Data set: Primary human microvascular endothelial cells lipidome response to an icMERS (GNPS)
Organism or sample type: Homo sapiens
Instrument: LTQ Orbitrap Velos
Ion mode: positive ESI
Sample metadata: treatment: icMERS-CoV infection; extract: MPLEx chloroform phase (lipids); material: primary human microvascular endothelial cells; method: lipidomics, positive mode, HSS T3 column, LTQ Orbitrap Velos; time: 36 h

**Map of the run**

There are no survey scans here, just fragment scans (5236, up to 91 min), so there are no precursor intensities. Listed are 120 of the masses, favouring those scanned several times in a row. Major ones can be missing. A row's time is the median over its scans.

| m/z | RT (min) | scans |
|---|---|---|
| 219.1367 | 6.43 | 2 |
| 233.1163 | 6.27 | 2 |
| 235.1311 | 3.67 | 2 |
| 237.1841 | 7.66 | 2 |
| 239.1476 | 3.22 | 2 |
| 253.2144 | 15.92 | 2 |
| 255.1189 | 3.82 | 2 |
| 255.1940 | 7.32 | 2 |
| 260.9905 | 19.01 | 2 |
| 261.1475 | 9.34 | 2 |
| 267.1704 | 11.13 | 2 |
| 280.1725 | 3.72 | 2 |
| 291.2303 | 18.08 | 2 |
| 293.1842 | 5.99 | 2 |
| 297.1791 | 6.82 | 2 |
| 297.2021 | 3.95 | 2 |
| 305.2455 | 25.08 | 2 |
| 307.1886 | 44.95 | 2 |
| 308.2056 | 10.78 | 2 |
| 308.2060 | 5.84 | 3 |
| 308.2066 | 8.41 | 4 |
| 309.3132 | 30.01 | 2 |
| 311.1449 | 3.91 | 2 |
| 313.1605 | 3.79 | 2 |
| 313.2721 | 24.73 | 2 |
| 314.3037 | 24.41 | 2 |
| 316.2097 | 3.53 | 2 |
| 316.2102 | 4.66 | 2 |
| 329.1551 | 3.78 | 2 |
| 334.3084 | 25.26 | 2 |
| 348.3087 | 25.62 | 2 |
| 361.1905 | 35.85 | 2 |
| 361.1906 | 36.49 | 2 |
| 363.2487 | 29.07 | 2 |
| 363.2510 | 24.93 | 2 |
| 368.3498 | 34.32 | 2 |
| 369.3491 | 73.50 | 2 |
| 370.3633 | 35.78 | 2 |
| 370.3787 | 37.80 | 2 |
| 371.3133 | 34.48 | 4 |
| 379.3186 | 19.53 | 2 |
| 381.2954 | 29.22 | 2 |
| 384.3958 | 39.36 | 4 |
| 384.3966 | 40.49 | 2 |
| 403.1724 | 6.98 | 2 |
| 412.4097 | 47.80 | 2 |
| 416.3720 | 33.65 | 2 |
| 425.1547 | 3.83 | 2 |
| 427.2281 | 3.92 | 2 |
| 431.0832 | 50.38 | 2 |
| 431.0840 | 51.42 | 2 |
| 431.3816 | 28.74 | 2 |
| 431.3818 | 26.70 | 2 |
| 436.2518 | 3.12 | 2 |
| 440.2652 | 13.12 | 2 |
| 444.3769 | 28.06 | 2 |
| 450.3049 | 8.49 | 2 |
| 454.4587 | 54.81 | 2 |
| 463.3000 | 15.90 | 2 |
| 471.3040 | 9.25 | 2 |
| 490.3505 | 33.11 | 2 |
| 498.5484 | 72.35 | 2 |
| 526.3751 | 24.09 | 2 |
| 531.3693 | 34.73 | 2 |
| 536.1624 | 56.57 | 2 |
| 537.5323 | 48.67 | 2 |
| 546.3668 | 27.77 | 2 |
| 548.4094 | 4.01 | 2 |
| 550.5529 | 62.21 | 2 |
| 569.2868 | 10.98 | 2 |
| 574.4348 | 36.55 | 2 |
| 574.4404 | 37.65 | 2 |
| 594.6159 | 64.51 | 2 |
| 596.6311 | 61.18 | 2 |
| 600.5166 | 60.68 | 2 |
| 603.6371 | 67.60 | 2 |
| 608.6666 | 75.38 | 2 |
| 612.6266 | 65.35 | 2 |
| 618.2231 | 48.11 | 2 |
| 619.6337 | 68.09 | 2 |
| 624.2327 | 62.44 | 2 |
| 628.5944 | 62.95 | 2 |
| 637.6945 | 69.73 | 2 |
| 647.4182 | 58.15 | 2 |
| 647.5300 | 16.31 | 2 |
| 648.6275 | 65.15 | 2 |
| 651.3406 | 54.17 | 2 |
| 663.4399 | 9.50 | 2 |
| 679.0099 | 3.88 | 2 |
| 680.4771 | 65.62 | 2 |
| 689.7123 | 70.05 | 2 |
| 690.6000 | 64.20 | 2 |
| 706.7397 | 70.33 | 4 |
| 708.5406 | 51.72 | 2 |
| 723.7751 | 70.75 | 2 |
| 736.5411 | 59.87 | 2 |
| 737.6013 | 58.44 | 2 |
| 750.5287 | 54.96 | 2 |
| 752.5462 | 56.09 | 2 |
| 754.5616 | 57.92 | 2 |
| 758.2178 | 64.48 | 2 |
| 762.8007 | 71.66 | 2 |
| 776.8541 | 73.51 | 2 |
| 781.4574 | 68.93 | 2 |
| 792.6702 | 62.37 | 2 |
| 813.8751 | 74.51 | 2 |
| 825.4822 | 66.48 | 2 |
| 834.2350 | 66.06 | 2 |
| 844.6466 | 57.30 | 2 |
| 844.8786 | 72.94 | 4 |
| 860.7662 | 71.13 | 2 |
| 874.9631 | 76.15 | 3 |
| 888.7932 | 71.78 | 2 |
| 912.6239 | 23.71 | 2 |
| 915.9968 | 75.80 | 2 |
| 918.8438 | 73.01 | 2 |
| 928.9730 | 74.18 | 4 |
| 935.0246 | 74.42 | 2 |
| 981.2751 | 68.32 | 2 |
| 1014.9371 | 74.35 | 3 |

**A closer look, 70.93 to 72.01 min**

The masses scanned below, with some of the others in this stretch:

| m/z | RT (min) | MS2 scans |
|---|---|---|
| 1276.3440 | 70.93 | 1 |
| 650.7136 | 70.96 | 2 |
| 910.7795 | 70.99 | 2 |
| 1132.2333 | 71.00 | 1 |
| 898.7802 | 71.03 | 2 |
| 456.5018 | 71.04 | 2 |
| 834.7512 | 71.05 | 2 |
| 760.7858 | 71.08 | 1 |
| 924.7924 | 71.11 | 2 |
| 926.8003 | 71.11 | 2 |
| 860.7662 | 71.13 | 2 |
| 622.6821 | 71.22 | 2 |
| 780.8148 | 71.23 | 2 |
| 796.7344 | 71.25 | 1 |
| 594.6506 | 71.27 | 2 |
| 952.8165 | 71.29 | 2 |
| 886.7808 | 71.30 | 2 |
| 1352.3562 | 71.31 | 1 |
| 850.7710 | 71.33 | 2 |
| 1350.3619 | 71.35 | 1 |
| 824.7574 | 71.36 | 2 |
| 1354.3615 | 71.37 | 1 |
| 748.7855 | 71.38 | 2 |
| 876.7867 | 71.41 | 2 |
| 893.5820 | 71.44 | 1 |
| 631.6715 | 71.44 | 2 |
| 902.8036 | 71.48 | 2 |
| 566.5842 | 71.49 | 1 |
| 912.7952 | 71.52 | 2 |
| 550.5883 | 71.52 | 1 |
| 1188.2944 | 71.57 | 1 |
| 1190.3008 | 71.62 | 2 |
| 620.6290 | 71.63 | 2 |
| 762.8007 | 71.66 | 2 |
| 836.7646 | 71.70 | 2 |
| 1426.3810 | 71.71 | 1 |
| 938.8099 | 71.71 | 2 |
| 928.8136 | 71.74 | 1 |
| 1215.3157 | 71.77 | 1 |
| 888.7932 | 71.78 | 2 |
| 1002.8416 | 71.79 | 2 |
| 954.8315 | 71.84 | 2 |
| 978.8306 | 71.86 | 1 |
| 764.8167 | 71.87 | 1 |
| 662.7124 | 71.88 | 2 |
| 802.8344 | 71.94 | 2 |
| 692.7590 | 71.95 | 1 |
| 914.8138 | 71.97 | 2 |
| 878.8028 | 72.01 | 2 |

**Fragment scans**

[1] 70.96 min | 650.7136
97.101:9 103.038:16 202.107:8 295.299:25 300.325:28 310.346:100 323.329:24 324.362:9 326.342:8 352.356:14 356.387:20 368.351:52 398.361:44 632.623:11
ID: Tentative composition C44H92NO+. This scan alone may not settle the call.

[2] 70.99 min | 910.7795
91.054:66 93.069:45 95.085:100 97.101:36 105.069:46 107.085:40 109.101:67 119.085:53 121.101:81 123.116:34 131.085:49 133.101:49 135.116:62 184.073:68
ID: Level 3: C58H100O6 | [M+NH4]+ | TG 55:6 or isomer.

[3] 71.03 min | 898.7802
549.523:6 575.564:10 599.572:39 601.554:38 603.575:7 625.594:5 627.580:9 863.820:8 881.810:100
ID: Tentative composition C57H104NO6+. Some main peaks are unassigned, so the spectrum may be mixed.

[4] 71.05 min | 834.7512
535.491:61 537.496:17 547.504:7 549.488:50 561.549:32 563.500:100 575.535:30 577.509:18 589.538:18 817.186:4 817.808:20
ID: Composition C52H100NO6+; not identified further.

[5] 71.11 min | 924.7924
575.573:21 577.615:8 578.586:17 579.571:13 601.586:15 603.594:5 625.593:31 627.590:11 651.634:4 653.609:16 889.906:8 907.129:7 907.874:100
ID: Composition C59H106NO6+; not identified further. This scan alone may not settle the call.

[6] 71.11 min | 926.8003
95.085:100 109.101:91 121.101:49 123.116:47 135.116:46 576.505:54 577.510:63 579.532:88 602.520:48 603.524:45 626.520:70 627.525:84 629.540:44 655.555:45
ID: Tentative composition C59H106NO6+.

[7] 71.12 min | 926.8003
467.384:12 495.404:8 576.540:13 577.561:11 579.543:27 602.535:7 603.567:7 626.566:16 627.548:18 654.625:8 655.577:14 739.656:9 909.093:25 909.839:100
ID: Tentative composition C59H106NO6+. What was isolated is the M+2 isotope of that ion.

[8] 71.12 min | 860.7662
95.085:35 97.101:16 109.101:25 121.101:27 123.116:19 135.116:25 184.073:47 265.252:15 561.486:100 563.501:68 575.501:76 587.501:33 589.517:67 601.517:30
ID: Fragment formulas: 575.501 C37H67O4+, 561.486 C36H65O4+. triacylglycerol; TG 51:3; C54H98O6; [M+NH4]+.

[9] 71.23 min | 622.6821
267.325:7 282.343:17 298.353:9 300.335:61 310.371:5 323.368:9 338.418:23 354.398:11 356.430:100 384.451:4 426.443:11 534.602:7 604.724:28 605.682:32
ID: Tentative composition C42H88NO+.

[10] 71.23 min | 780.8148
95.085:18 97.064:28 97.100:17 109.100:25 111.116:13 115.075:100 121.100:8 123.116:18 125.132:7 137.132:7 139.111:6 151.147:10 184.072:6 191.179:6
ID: Low-mass fragments fit 123.116 C9H15+, 111.116 C8H15+, 109.100 C8H13+, 97.100 C7H13+, 95.085 C7H11+.

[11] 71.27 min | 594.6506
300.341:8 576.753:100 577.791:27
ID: Tentative composition C40H84NO+.

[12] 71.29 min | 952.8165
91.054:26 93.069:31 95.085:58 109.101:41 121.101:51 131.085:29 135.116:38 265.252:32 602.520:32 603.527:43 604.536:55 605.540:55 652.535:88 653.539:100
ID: Composition C61H108NO6+; not identified further. What was isolated is the M+2 isotope of that ion.

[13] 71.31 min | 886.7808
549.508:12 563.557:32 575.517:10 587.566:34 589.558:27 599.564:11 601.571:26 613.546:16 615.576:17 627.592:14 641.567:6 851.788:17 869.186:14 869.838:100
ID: Tentative composition C56H104NO6+.

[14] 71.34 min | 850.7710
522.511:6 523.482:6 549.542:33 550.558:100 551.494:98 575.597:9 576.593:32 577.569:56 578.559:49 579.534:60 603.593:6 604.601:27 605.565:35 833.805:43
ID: Composition C53H102NO6+; not identified further. What was isolated is the M+2 isotope of that ion.

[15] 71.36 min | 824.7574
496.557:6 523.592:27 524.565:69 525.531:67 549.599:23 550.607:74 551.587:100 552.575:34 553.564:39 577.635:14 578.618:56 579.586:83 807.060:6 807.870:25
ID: Tentative composition C51H100NO6+. What was isolated is the M+2 isotope of that ion.

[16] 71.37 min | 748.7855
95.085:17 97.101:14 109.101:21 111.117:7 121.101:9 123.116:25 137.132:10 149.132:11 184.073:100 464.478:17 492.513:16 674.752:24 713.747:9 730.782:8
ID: Low-mass fragments fit 149.132 C11H17+, 123.116 C9H15+, 109.101 C8H13+, 97.101 C7H13+, 95.085 C7H11+.

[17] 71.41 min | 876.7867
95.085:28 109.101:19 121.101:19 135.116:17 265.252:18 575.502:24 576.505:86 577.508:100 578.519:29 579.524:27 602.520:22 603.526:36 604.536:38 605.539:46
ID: Low-mass fragments fit 135.116 C10H15+, 121.101 C9H13+, 109.101 C8H13+, 95.085 C7H11+.

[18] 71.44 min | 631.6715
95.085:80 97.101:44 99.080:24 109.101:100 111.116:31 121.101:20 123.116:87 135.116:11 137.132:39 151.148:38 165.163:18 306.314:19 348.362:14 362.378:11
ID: Tentative composition C44H87O+.

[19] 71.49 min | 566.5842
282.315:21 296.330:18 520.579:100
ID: Ion C37H76NO2+, likely [M+H]+ of C37H75NO2; structure open.
Chance of each structure for C37H75NO2 [M+H]+:
- CCCCCCCCCCCCCCCCCCNC(CCCCCCCCCCCCCCCCC)C(=O)O (in silico), p=0.09
- CCCCCCCCCCCCCCCCCCC(NCCCCCCCCCCCCCCCCC)C(=O)O (in silico), p=0.06
- CCCCCCCCCCCCCCCCCCCC(NCCCCCCCCCCCCCCCC)C(=O)O (in silico), p=0.03
- something else, p=0.82

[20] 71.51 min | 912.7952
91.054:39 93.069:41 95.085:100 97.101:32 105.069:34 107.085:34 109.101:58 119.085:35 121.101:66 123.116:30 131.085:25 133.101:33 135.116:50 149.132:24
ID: Ion C58H106NO6+, likely [M+NH4]+ of C58H102O6; structure open. Likely class: Glycerolipids.

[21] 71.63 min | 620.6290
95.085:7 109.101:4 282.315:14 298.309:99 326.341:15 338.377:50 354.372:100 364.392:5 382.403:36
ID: Composition C41H82NO2+; not identified further.

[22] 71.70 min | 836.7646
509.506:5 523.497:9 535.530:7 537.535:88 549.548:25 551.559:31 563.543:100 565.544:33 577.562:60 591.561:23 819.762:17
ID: Composition C52H102NO6+; not identified further. This scan alone may not settle the call.

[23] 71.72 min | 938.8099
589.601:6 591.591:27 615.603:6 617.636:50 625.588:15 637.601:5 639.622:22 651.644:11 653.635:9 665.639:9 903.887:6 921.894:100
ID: Peaks explained: 665.639 C43H85O4+, 651.644 C46H83O+, 625.588 C43H77O2+. Tentative composition C60H108NO6+.

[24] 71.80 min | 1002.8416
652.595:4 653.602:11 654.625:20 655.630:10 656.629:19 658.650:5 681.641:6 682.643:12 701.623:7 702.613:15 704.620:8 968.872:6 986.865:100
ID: Tentative composition C65H112NO6+. Some main peaks are unassigned, so the spectrum may be mixed.

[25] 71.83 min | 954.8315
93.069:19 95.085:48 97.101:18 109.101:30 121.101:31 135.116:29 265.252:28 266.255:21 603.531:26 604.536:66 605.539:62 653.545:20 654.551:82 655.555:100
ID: Composition C61H110NO6+; not identified further. What was isolated is the M+2 isotope of that ion.

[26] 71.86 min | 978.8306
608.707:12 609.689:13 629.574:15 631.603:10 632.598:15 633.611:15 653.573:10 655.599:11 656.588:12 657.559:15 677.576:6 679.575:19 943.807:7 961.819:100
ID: Tentative composition C63H110NO6+. What was isolated is the M+2 isotope of that ion.

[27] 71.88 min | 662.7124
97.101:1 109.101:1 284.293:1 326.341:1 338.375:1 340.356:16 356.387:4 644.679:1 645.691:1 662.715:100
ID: Fragment formulas: 356.387 C23H50NO+, 340.356 C22H46NO+, 338.375 C23H48N+, 284.293 C18H38NO+. Tentative composition C45H92NO+.
Chance of each structure for C45H91NO [M+H]+:
- CCCCCCCCCCCCCCCCCCCCCCCNC(=O)CCCCCCCCCCCCCCCCCCCCC (in silico), p=0.17
- something else, p=0.83

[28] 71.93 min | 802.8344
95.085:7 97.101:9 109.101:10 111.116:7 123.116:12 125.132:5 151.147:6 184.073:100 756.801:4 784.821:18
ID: Low-mass fragments fit 123.116 C9H15+, 111.116 C8H15+, 109.101 C8H13+, 97.101 C7H13+, 95.085 C7H11+.

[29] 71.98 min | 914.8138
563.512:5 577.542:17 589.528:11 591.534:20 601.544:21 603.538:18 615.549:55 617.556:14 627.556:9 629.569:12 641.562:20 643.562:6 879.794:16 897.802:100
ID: Tentative composition C58H108NO6+. This scan alone may not settle the call.

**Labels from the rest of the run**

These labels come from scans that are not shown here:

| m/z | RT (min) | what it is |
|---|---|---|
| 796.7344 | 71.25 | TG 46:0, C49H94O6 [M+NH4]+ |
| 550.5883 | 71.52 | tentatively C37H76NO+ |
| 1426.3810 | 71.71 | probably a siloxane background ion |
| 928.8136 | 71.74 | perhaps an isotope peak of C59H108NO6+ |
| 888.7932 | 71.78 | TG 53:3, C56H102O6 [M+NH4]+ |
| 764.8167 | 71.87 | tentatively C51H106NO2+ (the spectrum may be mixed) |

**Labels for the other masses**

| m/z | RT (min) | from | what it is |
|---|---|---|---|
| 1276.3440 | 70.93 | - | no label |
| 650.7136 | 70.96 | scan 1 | tentatively C44H92NO+ |
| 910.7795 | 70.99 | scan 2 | tentatively TG 55:6 or an isomer, C58H100O6 [M+NH4]+ |
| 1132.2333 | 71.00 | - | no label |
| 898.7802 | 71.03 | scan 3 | tentatively C57H104NO6+ (the spectrum may be mixed) |
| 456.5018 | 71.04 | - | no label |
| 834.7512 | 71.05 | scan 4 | C52H100NO6+ |
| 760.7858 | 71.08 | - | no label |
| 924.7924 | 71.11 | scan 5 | probably C59H106NO6+ |
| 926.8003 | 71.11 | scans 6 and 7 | perhaps an isotope peak of C59H106NO6+ |
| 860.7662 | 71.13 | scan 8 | TG 51:3, C54H98O6 [M+NH4]+ |
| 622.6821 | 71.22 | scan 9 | tentatively C42H88NO+ |
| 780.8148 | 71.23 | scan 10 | no label |
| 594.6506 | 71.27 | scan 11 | tentatively C40H84NO+ |
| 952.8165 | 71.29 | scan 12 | perhaps an isotope peak of C61H108NO6+ |
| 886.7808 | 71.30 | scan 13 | tentatively C56H104NO6+ |
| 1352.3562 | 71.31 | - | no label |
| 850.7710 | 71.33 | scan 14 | perhaps an isotope peak of C53H102NO6+ |
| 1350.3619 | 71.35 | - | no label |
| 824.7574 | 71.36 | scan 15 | perhaps an isotope peak of C51H100NO6+ |
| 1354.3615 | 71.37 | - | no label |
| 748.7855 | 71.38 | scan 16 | no label |
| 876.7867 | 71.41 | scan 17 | no label |
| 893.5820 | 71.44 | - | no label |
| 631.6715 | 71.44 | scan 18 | tentatively C44H87O+ |
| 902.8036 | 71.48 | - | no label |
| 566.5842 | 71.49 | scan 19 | probably C37H75NO2 [M+H]+ |
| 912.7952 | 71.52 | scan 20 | probably C58H102O6 [M+NH4]+ |
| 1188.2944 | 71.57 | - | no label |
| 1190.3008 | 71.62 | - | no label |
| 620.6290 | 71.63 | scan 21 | C41H82NO2+ |
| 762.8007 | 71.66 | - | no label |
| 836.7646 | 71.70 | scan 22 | probably C52H102NO6+ |
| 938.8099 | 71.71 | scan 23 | tentatively C60H108NO6+ |
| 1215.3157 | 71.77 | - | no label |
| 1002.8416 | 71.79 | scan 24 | tentatively C65H112NO6+ (the spectrum may be mixed) |
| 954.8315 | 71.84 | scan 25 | perhaps an isotope peak of C61H110NO6+ |
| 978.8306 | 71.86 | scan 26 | perhaps an isotope peak of C63H110NO6+ |
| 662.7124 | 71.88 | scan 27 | tentatively C45H92NO+ |
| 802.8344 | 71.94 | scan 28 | no label |
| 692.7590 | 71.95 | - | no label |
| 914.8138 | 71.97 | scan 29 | tentatively C58H108NO6+ |
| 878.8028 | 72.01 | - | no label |